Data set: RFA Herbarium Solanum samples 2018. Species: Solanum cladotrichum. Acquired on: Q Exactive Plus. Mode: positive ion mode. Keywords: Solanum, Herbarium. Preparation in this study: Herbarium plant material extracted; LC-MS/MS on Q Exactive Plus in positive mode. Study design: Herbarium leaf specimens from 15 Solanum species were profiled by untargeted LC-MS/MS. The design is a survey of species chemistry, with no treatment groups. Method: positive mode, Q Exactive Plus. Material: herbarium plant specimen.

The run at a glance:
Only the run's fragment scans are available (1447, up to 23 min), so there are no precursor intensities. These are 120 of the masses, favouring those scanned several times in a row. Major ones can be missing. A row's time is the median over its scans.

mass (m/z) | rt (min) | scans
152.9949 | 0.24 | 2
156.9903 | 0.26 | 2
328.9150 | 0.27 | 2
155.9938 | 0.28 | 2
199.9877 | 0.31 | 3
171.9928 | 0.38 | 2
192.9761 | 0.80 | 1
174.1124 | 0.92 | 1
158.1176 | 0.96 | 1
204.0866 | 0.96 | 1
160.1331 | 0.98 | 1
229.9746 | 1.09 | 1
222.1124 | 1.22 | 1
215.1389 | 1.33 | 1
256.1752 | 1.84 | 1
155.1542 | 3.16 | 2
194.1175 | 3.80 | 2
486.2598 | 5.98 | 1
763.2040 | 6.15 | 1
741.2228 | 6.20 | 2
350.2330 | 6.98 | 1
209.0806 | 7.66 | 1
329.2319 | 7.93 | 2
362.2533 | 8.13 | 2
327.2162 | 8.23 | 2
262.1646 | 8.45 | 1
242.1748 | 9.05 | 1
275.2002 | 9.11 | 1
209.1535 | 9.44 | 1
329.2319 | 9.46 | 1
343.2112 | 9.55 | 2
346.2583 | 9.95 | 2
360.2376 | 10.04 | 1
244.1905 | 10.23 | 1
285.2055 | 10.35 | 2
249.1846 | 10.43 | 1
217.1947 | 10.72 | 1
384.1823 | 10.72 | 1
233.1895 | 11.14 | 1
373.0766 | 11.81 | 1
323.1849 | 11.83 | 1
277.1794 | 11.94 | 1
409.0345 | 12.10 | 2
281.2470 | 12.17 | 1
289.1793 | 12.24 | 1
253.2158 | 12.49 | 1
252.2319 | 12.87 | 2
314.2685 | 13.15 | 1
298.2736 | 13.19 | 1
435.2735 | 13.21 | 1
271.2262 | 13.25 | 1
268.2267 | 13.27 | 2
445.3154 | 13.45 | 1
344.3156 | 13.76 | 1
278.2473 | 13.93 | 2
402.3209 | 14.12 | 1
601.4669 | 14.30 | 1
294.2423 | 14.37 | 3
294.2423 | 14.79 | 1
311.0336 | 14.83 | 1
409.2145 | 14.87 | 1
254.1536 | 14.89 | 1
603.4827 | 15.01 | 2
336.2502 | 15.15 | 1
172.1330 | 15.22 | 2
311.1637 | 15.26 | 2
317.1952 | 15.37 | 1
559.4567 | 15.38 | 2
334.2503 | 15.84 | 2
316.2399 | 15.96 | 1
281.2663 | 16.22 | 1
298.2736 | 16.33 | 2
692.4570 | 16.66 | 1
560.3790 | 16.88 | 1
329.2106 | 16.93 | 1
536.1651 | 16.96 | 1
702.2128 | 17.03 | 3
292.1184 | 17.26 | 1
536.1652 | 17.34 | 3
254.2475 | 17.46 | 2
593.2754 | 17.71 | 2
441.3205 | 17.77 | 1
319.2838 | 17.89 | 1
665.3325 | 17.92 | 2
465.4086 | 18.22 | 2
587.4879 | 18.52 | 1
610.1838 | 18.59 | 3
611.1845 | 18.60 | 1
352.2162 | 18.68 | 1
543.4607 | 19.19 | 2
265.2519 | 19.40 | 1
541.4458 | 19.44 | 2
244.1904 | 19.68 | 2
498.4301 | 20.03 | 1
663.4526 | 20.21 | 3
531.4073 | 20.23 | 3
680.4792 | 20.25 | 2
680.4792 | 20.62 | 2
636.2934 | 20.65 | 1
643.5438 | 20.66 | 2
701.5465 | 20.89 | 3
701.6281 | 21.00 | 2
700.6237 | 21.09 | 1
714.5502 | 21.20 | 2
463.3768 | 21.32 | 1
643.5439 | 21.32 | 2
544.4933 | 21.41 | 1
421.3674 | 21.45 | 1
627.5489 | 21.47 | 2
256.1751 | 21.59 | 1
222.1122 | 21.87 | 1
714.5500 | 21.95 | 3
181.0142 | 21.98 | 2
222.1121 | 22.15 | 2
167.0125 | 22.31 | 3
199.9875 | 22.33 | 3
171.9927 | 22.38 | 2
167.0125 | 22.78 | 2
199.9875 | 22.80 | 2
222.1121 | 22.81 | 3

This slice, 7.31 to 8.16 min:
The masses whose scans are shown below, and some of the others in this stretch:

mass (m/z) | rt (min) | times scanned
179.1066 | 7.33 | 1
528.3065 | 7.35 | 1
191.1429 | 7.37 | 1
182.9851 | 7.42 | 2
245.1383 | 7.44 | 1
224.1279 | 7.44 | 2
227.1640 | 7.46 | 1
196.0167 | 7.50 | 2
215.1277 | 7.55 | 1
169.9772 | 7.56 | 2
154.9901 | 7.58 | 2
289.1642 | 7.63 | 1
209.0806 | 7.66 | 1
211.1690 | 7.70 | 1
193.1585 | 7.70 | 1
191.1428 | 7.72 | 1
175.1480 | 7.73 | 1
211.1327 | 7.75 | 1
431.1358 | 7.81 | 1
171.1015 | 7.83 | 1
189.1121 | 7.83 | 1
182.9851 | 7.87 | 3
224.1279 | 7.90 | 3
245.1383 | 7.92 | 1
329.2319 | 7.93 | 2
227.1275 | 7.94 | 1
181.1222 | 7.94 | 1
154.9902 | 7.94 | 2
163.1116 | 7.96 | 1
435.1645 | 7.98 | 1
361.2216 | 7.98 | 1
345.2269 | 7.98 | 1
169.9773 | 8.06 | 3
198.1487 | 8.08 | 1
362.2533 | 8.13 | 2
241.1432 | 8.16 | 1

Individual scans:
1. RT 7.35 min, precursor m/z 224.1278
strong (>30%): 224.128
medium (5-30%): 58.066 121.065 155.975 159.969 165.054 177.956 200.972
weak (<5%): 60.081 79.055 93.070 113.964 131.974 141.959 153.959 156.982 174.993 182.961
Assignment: Ion formula probably C12H18NO3+.

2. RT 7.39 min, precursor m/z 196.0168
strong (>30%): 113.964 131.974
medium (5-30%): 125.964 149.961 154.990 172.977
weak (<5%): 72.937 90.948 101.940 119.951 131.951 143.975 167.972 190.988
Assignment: Reads as inorganic or metal-containing ion. Confidence 0.80.

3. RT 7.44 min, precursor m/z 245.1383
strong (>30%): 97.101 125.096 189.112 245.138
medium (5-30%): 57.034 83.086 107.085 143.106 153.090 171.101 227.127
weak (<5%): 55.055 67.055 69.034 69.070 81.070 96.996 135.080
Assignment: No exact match. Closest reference: Diethyl 2-methyl-3-oxosuccinate, CCOC(=O)C(=O)C(C)C(=O)OCC ([M+H]+ 203.0914), shifted by +42.0470 (+C3H6). So [M+H]+ of C12H20O5. The link is tentative.
Peak formulas, by exact mass: 245.138 = C12H21O5+ (precursor); 189.112 = C9H17O4+ (C3H4O lost); 171.101 = C9H15O3+ (C3H6O2 lost); 153.090 = C9H13O2+ (C3H8O3 lost); 135.080 = C9H11O+; 125.096 = C8H13O+ (C4H8O4 lost); 107.085 = C8H11+ (C4H10O5 lost); 97.101 = C7H13+ (C5H8O5 lost); 83.086 = C6H11+ (C6H10O5 lost); 81.070 = C6H9+ (C6H12O5 lost); 69.070 = C5H9+ (C7H12O5 lost); 69.034 = C4H5O+ (C8H16O4 lost); 67.055 = C5H7+ (C7H14O5 lost); 57.034 = C3H5O+ (C9H16O4 lost); 55.055 = C4H7+ (C8H14O5 lost)

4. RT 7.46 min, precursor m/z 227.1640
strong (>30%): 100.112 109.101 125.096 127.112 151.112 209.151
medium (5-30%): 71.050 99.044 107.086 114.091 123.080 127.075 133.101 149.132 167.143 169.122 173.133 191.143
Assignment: Likely formula C13H22O3 ([M+H]+, ion C13H23O3+). Confidence 0.88.
Candidates for C13H22O3 [M+H]+, with the chance of each: 6,6-dimethyl-2,5,10-undecanetrione, CC(=O)CCCC(C)(C)C(=O)CCC(C)=O: 19%; other: 81%
Peak formulas, by exact mass: 191.143 = C13H19O+ (2 H2O lost); 173.133 = C13H17+ (3 H2O lost); 169.122 = C10H17O2+ (C3H6O lost); 167.143 = C11H19O+ (C2H4O2 lost); 151.112 = C10H15O+ (C3H8O2 lost); 149.132 = C11H17+ (C2H6O3 lost); 133.101 = C10H13+; 127.112 = C8H15O+ (C5H8O2 lost); 127.075 = C7H11O2+ (C6H12O lost); 125.096 = C8H13O+ (C5H10O2 lost); 123.080 = C8H11O+ (C5H12O2 lost); 109.101 = C8H13+ (C5H10O3 lost); 107.086 = C8H11+ (C5H12O3 lost); 99.044 = C5H7O2+ (C8H16O lost); 71.050 = C4H7O+ (C9H16O2 lost)

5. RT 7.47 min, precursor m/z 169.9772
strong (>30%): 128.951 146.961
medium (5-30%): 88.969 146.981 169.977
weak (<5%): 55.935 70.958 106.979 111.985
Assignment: Reads as inorganic or metal-containing ion. Confidence 0.80.

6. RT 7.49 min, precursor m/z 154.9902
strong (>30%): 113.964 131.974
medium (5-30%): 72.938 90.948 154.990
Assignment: Reads as inorganic or metal-containing ion. Confidence 0.80.

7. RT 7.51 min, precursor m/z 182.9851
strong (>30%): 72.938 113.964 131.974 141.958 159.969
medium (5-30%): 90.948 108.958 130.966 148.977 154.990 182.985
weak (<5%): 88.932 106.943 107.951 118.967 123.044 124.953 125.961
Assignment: Reads as inorganic or metal-containing ion. Confidence 0.80.

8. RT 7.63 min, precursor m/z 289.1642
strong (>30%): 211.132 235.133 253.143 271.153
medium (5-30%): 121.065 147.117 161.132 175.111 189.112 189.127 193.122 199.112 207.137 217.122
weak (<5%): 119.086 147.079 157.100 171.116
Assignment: Likely formula C14H24O6 ([M+H]+, ion C14H25O6+). Confidence 0.77.
Peak formulas, by exact mass: 253.143 = C14H21O4+ (2 H2O lost); 235.133 = C14H19O3+ (3 H2O lost); 217.122 = C14H17O2+; 211.132 = C12H19O3+ (C2H6O3 lost); 207.137 = C13H19O2+; 199.112 = C14H15O+; 193.122 = C12H17O2+; 189.127 = C13H17O+; 189.112 = C9H17O4+ (C5H8O2 lost); 175.111 = C12H15O+; 171.116 = C13H15+; 161.132 = C12H17+; 157.100 = C12H13+; 147.117 = C11H15+; 121.065 = C8H9O+; 119.086 = C9H11+

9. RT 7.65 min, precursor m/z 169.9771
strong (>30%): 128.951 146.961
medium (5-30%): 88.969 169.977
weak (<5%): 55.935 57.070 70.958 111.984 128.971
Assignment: Reads as inorganic or metal-containing ion. Confidence 0.80.

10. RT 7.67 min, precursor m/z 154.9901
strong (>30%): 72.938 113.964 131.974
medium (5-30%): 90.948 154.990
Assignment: Reads as inorganic or metal-containing ion. Confidence 0.80.

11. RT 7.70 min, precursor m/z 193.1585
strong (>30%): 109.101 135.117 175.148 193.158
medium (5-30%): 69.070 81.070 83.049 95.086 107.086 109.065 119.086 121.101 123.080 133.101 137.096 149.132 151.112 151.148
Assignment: Composition C13H21O+; not identified further. Confidence 1.00.
Peak formulas, by exact mass: 193.158 = C13H21O+ (precursor); 175.148 = C13H19+ (H2O lost); 151.148 = C11H19+ (C2H2O lost); 151.112 = C10H15O+ (C3H6 lost); 149.132 = C11H17+ (C2H4O lost); 137.096 = C9H13O+ (C4H8 lost); 135.117 = C10H15+ (C3H6O lost); 133.101 = C10H13+ (C3H8O lost); 123.080 = C8H11O+ (C5H10 lost); 121.101 = C9H13+ (C4H8O lost); 119.086 = C9H11+ (C4H10O lost); 109.101 = C8H13+ (C5H8O lost); 109.065 = C7H9O+ (C6H12 lost); 107.086 = C8H11+ (C5H10O lost); 95.086 = C7H11+ (C6H10O lost); 83.049 = C5H7O+ (C8H14 lost); 81.070 = C6H9+ (C7H12O lost); 69.070 = C5H9+ (C8H12O lost)

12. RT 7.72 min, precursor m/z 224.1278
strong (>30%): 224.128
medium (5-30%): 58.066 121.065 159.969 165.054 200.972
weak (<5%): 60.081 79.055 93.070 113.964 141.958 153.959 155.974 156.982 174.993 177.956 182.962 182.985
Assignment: Ion formula probably C12H18NO3+.

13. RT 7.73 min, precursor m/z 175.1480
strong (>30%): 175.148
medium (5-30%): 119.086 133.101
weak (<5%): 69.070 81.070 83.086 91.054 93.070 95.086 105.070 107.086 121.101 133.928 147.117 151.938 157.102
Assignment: Composition C13H19+; not identified further. Confidence 1.00.
Peak formulas, by exact mass: 175.148 = C13H19+ (precursor); 147.117 = C11H15+ (C2H4 lost); 133.101 = C10H13+ (C3H6 lost); 119.086 = C9H11+ (C4H8 lost); 107.086 = C8H11+ (C5H8 lost); 105.070 = C8H9+ (C5H10 lost); 95.086 = C7H11+ (C6H8 lost); 93.070 = C7H9+ (C6H10 lost); 83.086 = C6H11+ (C7H8 lost); 81.070 = C6H9+ (C7H10 lost); 69.070 = C5H9+ (C8H10 lost)

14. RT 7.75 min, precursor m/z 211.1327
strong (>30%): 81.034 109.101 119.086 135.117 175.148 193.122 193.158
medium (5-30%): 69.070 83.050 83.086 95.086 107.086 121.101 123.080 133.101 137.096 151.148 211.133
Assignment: Composition C12H19O3+; not identified further. Confidence 1.00.
Peak formulas, by exact mass: 211.133 = C12H19O3+ (precursor); 193.122 = C12H17O2+ (H2O lost); 137.096 = C9H13O+ (C3H6O2 lost); 135.117 = C10H15+ (C2H4O3 lost); 133.101 = C10H13+ (C2H6O3 lost); 123.080 = C8H11O+ (C4H8O2 lost); 121.101 = C9H13+ (C3H6O3 lost); 119.086 = C9H11+ (C3H8O3 lost); 109.101 = C8H13+ (C4H6O3 lost); 107.086 = C8H11+ (C4H8O3 lost); 95.086 = C7H11+ (C5H8O3 lost); 83.086 = C6H11+ (C6H8O3 lost); 83.050 = C5H7O+ (C7H12O2 lost); 81.034 = C5H5O+ (C7H14O2 lost); 69.070 = C5H9+ (C7H10O3 lost)

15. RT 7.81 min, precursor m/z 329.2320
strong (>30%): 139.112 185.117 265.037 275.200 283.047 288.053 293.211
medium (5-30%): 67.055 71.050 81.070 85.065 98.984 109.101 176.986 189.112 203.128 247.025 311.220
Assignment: Composition C18H33O5+; not identified further. This ion alone may not settle the call. Confidence 0.92.
Peak formulas, by exact mass: 293.211 = C18H29O3+ (2 H2O lost); 275.200 = C18H27O2+ (3 H2O lost); 203.128 = C10H19O4+ (C8H14O lost); 189.112 = C9H17O4+ (C9H16O lost); 185.117 = C10H17O3+ (C8H16O2 lost); 139.112 = C9H15O+ (C9H18O4 lost); 109.101 = C8H13+; 85.065 = C5H9O+; 81.070 = C6H9+; 71.050 = C4H7O+; 67.055 = C5H7+

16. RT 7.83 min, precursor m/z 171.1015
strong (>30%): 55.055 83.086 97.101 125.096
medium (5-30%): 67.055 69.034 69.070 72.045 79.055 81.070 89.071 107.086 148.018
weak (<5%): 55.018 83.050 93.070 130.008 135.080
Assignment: Composition C9H15O3+; not identified further. Confidence 1.00. Class: Lactones.
Peak formulas, by exact mass: 125.096 = C8H13O+ (CH2O2 lost); 107.086 = C8H11+ (CH2O2 + H2O lost); 97.101 = C7H13+ (C2H2O3 lost); 83.086 = C6H11+ (C3H4O3 lost); 83.050 = C5H7O+ (C4H8O2 lost); 81.070 = C6H9+ (C3H6O3 lost); 79.055 = C6H7+ (C3H8O3 lost); 69.070 = C5H9+ (C4H6O3 lost); 69.034 = C4H5O+ (C5H10O2 lost); 67.055 = C5H7+ (C4H8O3 lost); 55.055 = C4H7+ (C5H8O3 lost); 55.018 = C3H3O+ (C6H12O2 lost)

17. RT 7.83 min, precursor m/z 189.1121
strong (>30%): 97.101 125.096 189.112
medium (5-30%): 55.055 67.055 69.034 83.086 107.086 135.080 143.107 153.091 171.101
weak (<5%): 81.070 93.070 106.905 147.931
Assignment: Putatively Azelaic acid (C9H16O4, [M+H]+): O=C(O)CCCCCCCC(=O)O Lipid shorthand: FA 9:1;O2.
Peak formulas, by exact mass: 189.112 = C9H17O4+ (precursor); 171.101 = C9H15O3+ (H2O lost); 153.091 = C9H13O2+ (2 H2O lost); 143.107 = C8H15O2+ (CH2O2 lost); 135.080 = C9H11O+ (3 H2O lost); 125.096 = C8H13O+ (CH2O2 + H2O lost); 107.086 = C8H11+; 97.101 = C7H13+ (C2H4O4 lost); 93.070 = C7H9+; 83.086 = C6H11+ (C3H6O4 lost); 81.070 = C6H9+ (C3H8O4 lost); 69.034 = C4H5O+ (C5H12O3 lost); 67.055 = C5H7+ (C4H10O4 lost); 55.055 = C4H7+ (C5H10O4 lost)

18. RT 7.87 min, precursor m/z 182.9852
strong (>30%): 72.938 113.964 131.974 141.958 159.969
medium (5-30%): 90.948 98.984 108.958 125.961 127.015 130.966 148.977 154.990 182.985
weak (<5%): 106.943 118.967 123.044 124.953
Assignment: Reads as inorganic or metal-containing ion. Confidence 0.80.

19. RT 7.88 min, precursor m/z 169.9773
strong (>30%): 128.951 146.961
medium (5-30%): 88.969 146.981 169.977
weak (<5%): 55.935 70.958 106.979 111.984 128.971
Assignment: Reads as inorganic or metal-containing ion. Confidence 0.80.

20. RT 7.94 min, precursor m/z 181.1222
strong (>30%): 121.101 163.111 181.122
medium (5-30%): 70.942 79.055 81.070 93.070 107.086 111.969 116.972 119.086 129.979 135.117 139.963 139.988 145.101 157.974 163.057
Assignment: Composition C11H17O2+; not identified further. Confidence 1.00.
Peak formulas, by exact mass: 181.122 = C11H17O2+ (precursor); 163.111 = C11H15O+ (H2O lost); 145.101 = C11H13+ (2 H2O lost); 135.117 = C10H15+ (CH2O2 lost); 121.101 = C9H13+ (C2H4O2 lost); 119.086 = C9H11+ (C2H6O2 lost); 107.086 = C8H11+ (C3H6O2 lost); 93.070 = C7H9+ (C4H8O2 lost); 81.070 = C6H9+ (C5H8O2 lost); 79.055 = C6H7+ (C5H10O2 lost)

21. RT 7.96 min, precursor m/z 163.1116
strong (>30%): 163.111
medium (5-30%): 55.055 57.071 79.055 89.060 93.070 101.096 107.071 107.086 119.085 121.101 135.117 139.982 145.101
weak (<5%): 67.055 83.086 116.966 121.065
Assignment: Composition C11H15O+; not identified further. Confidence 1.00.
Peak formulas, by exact mass: 163.111 = C11H15O+ (precursor); 145.101 = C11H13+ (H2O lost); 135.117 = C10H15+ (CO lost); 121.101 = C9H13+ (C2H2O lost); 121.065 = C8H9O+ (C3H6 lost); 119.085 = C9H11+ (C2H4O lost); 107.086 = C8H11+ (C3H4O lost); 93.070 = C7H9+ (C4H6O lost); 83.086 = C6H11+ (C5H4O lost); 79.055 = C6H7+ (C5H8O lost); 67.055 = C5H7+ (C6H8O lost); 57.071 = C4H9+ (C7H6O lost); 55.055 = C4H7+ (C7H8O lost)

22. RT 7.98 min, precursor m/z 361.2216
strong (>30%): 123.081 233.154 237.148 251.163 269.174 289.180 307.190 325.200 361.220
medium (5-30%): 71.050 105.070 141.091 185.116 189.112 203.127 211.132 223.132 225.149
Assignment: Likely formula C18H32O7 ([M+H]+, ion C18H33O7+). Confidence 0.87.
Peak formulas, by exact mass: 361.220 = C18H33O7+ (precursor); 325.200 = C18H29O5+ (2 H2O lost); 307.190 = C18H27O4+ (3 H2O lost); 289.180 = C18H25O3+; 269.174 = C15H25O4+ (C3H8O3 lost); 251.163 = C15H23O3+; 233.154 = C15H21O2+; 225.149 = C13H21O3+ (C5H12O4 lost); 211.132 = C12H19O3+ (C6H14O4 lost); 203.127 = C10H19O4+ (C8H14O3 lost); 189.112 = C9H17O4+ (C9H16O3 lost); 185.116 = C10H17O3+ (C8H16O4 lost); 141.091 = C8H13O2+; 123.081 = C8H11O+; 105.070 = C8H9+; 71.050 = C4H7O+

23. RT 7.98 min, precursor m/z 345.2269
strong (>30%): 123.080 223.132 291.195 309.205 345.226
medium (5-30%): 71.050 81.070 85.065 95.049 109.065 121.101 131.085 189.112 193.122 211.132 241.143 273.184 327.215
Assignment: Likely formula C18H32O6 ([M+H]+, ion C18H33O6+). Confidence 0.81.
Candidates for C18H32O6 [M+H]+, with the chance of each: delta14-9-PhytoF, CCC(O)C=CC(O)C1CC(O)C(CCCCCCCC(=O)O)O1: 6%; delta14-10-PhytoF, CCC(O)C=CC1OC(C(O)CCCCCCCC(=O)O)CC1O: 6%; other: 88%
Peak formulas, by exact mass: 345.226 = C18H33O6+ (precursor); 309.205 = C18H29O4+ (2 H2O lost); 291.195 = C18H27O3+ (3 H2O lost); 273.184 = C18H25O2+; 241.143 = C13H21O4+ (C5H12O2 lost); 211.132 = C12H19O3+ (C6H14O3 lost); 189.112 = C9H17O4+ (C9H16O2 lost); 131.085 = C10H11+; 123.080 = C8H11O+; 121.101 = C9H13+; 109.065 = C7H9O+; 95.049 = C6H7O+; 85.065 = C5H9O+; 81.070 = C6H9+; 71.050 = C4H7O+

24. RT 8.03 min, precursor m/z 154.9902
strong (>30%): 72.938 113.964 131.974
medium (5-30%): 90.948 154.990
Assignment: Reads as inorganic or metal-containing ion. Confidence 0.80.

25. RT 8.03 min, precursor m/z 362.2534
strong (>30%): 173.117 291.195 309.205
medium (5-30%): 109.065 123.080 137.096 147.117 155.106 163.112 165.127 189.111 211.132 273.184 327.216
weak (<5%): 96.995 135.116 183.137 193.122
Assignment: Likely formula C18H32O6 ([M+NH4]+, ion C18H36NO6+). Confidence 0.97.
Peak formulas, by exact mass: 327.216 = C18H31O5+ (H2O + NH3 lost); 309.205 = C18H29O4+ (2 H2O + NH3 lost); 291.195 = C18H27O3+; 273.184 = C18H25O2+; 193.122 = C12H17O2+; 189.111 = C9H17O4+ (C9H19NO2 lost); 183.137 = C11H19O2+ (C7H17NO4 lost); 173.117 = C9H17O3+ (C9H19NO3 lost); 165.127 = C11H17O+; 163.112 = C11H15O+; 155.106 = C9H15O2+; 147.117 = C11H15+; 137.096 = C9H13O+; 135.116 = C10H15+; 123.080 = C8H11O+; 109.065 = C7H9O+

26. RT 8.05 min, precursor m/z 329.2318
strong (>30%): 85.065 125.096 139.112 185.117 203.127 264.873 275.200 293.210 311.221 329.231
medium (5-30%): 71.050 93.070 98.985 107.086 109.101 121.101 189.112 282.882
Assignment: Composition C18H33O5+; not identified further. Confidence 0.94.
Peak formulas, by exact mass: 329.231 = C18H33O5+ (precursor); 311.221 = C18H31O4+ (H2O lost); 293.210 = C18H29O3+ (2 H2O lost); 275.200 = C18H27O2+ (3 H2O lost); 203.127 = C10H19O4+ (C8H14O lost); 189.112 = C9H17O4+ (C9H16O lost); 185.117 = C10H17O3+ (C8H16O2 lost); 139.112 = C9H15O+ (C9H18O4 lost); 125.096 = C8H13O+; 121.101 = C9H13+; 109.101 = C8H13+; 107.086 = C8H11+; 93.070 = C7H9+; 85.065 = C5H9O+; 71.050 = C4H7O+

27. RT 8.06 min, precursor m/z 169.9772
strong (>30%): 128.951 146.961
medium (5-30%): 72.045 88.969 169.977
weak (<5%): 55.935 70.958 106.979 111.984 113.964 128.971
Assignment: Reads as inorganic or metal-containing ion. Confidence 0.80.

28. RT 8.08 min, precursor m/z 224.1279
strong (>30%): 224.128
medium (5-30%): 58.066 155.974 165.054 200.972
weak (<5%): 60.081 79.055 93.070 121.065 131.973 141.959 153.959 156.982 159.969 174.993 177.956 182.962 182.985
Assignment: Ion formula probably C12H18NO3+. Confidence 0.66.
Peak formulas, by exact mass: 224.128 = C12H18NO3+ (precursor); 165.054 = C9H9O3+ (C3H9N lost); 121.065 = C8H9O+ (C4H9NO2 lost); 93.070 = C7H9+ (C5H9NO3 lost); 79.055 = C6H7+ (C6H11NO3 lost); 60.081 = C3H10N+ (C9H8O3 lost); 58.066 = C3H8N+ (C9H10O3 lost)

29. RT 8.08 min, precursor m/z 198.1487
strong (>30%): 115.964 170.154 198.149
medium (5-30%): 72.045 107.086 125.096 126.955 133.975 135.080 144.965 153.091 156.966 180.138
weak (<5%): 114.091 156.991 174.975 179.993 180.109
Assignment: Composition C11H20NO2+; not identified further. Confidence 0.93.
Peak formulas, by exact mass: 198.149 = C11H20NO2+ (precursor); 180.138 = C11H18NO+ (H2O lost); 170.154 = C10H20NO+ (CO lost); 153.091 = C9H13O2+ (C2H7N lost); 135.080 = C9H11O+; 125.096 = C8H13O+ (C3H7NO lost); 114.091 = C6H12NO+ (C5H8O lost); 107.086 = C8H11+ (C3H9NO2 lost); 72.045 = C3H6NO+ (C8H14O lost)

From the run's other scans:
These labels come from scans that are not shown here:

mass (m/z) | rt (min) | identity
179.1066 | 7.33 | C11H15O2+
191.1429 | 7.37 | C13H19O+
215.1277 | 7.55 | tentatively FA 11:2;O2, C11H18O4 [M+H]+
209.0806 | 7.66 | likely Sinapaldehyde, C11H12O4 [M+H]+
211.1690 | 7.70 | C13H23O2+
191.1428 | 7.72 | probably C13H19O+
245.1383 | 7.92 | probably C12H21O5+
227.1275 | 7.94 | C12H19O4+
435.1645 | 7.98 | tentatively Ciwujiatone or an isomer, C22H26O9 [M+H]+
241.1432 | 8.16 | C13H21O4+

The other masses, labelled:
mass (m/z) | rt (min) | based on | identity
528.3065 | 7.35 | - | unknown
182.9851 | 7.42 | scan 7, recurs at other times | probably an inorganic or metal-containing ion (perhaps background, or a peak's tail)
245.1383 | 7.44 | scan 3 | probably C12H20O5 [M+H]+
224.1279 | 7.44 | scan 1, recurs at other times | tentatively C12H18NO3+ (perhaps background, or a peak's tail)
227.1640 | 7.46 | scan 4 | probably C13H22O3 [M+H]+
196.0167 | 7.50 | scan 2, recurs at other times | probably an inorganic or metal-containing ion (perhaps background, or a peak's tail)
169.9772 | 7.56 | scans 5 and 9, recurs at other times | probably an inorganic or metal-containing ion (perhaps background, or a peak's tail)
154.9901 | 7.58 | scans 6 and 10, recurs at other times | probably an inorganic or metal-containing ion (perhaps background, or a peak's tail)
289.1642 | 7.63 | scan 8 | probably C14H24O6 [M+H]+
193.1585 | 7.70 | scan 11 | C13H21O+
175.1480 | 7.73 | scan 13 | C13H19+
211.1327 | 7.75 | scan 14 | C12H19O3+
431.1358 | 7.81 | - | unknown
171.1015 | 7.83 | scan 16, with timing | probably [M+H-H2O]+ of the molecule that gives 189.1121 (putatively Azelaic acid)
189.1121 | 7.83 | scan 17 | putatively Azelaic acid, C9H16O4 [M+H]+
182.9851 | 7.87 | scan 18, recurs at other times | probably an inorganic or metal-containing ion (perhaps background, or a peak's tail)
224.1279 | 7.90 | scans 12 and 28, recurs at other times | tentatively C12H18NO3+ (perhaps background, or a peak's tail)
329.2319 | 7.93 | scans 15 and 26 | probably C18H33O5+
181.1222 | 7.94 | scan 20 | C11H17O2+
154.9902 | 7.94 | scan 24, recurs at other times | probably an inorganic or metal-containing ion (perhaps background, or a peak's tail)
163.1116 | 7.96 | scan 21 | C11H15O+
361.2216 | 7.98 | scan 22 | probably C18H32O7 [M+H]+
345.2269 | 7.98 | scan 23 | probably C18H32O6 [M+H]+
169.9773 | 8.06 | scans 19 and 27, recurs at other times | probably an inorganic or metal-containing ion (perhaps background, or a peak's tail)
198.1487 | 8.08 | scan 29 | C11H20NO2+
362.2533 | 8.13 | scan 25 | probably C18H32O6 [M+NH4]+

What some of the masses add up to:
- At 7.83 min, 2 masses probably come from one molecule, putatively Azelaic acid (C9H16O4): 189.1121 [M+H]+ and 171.1015 [M+H-H2O]+.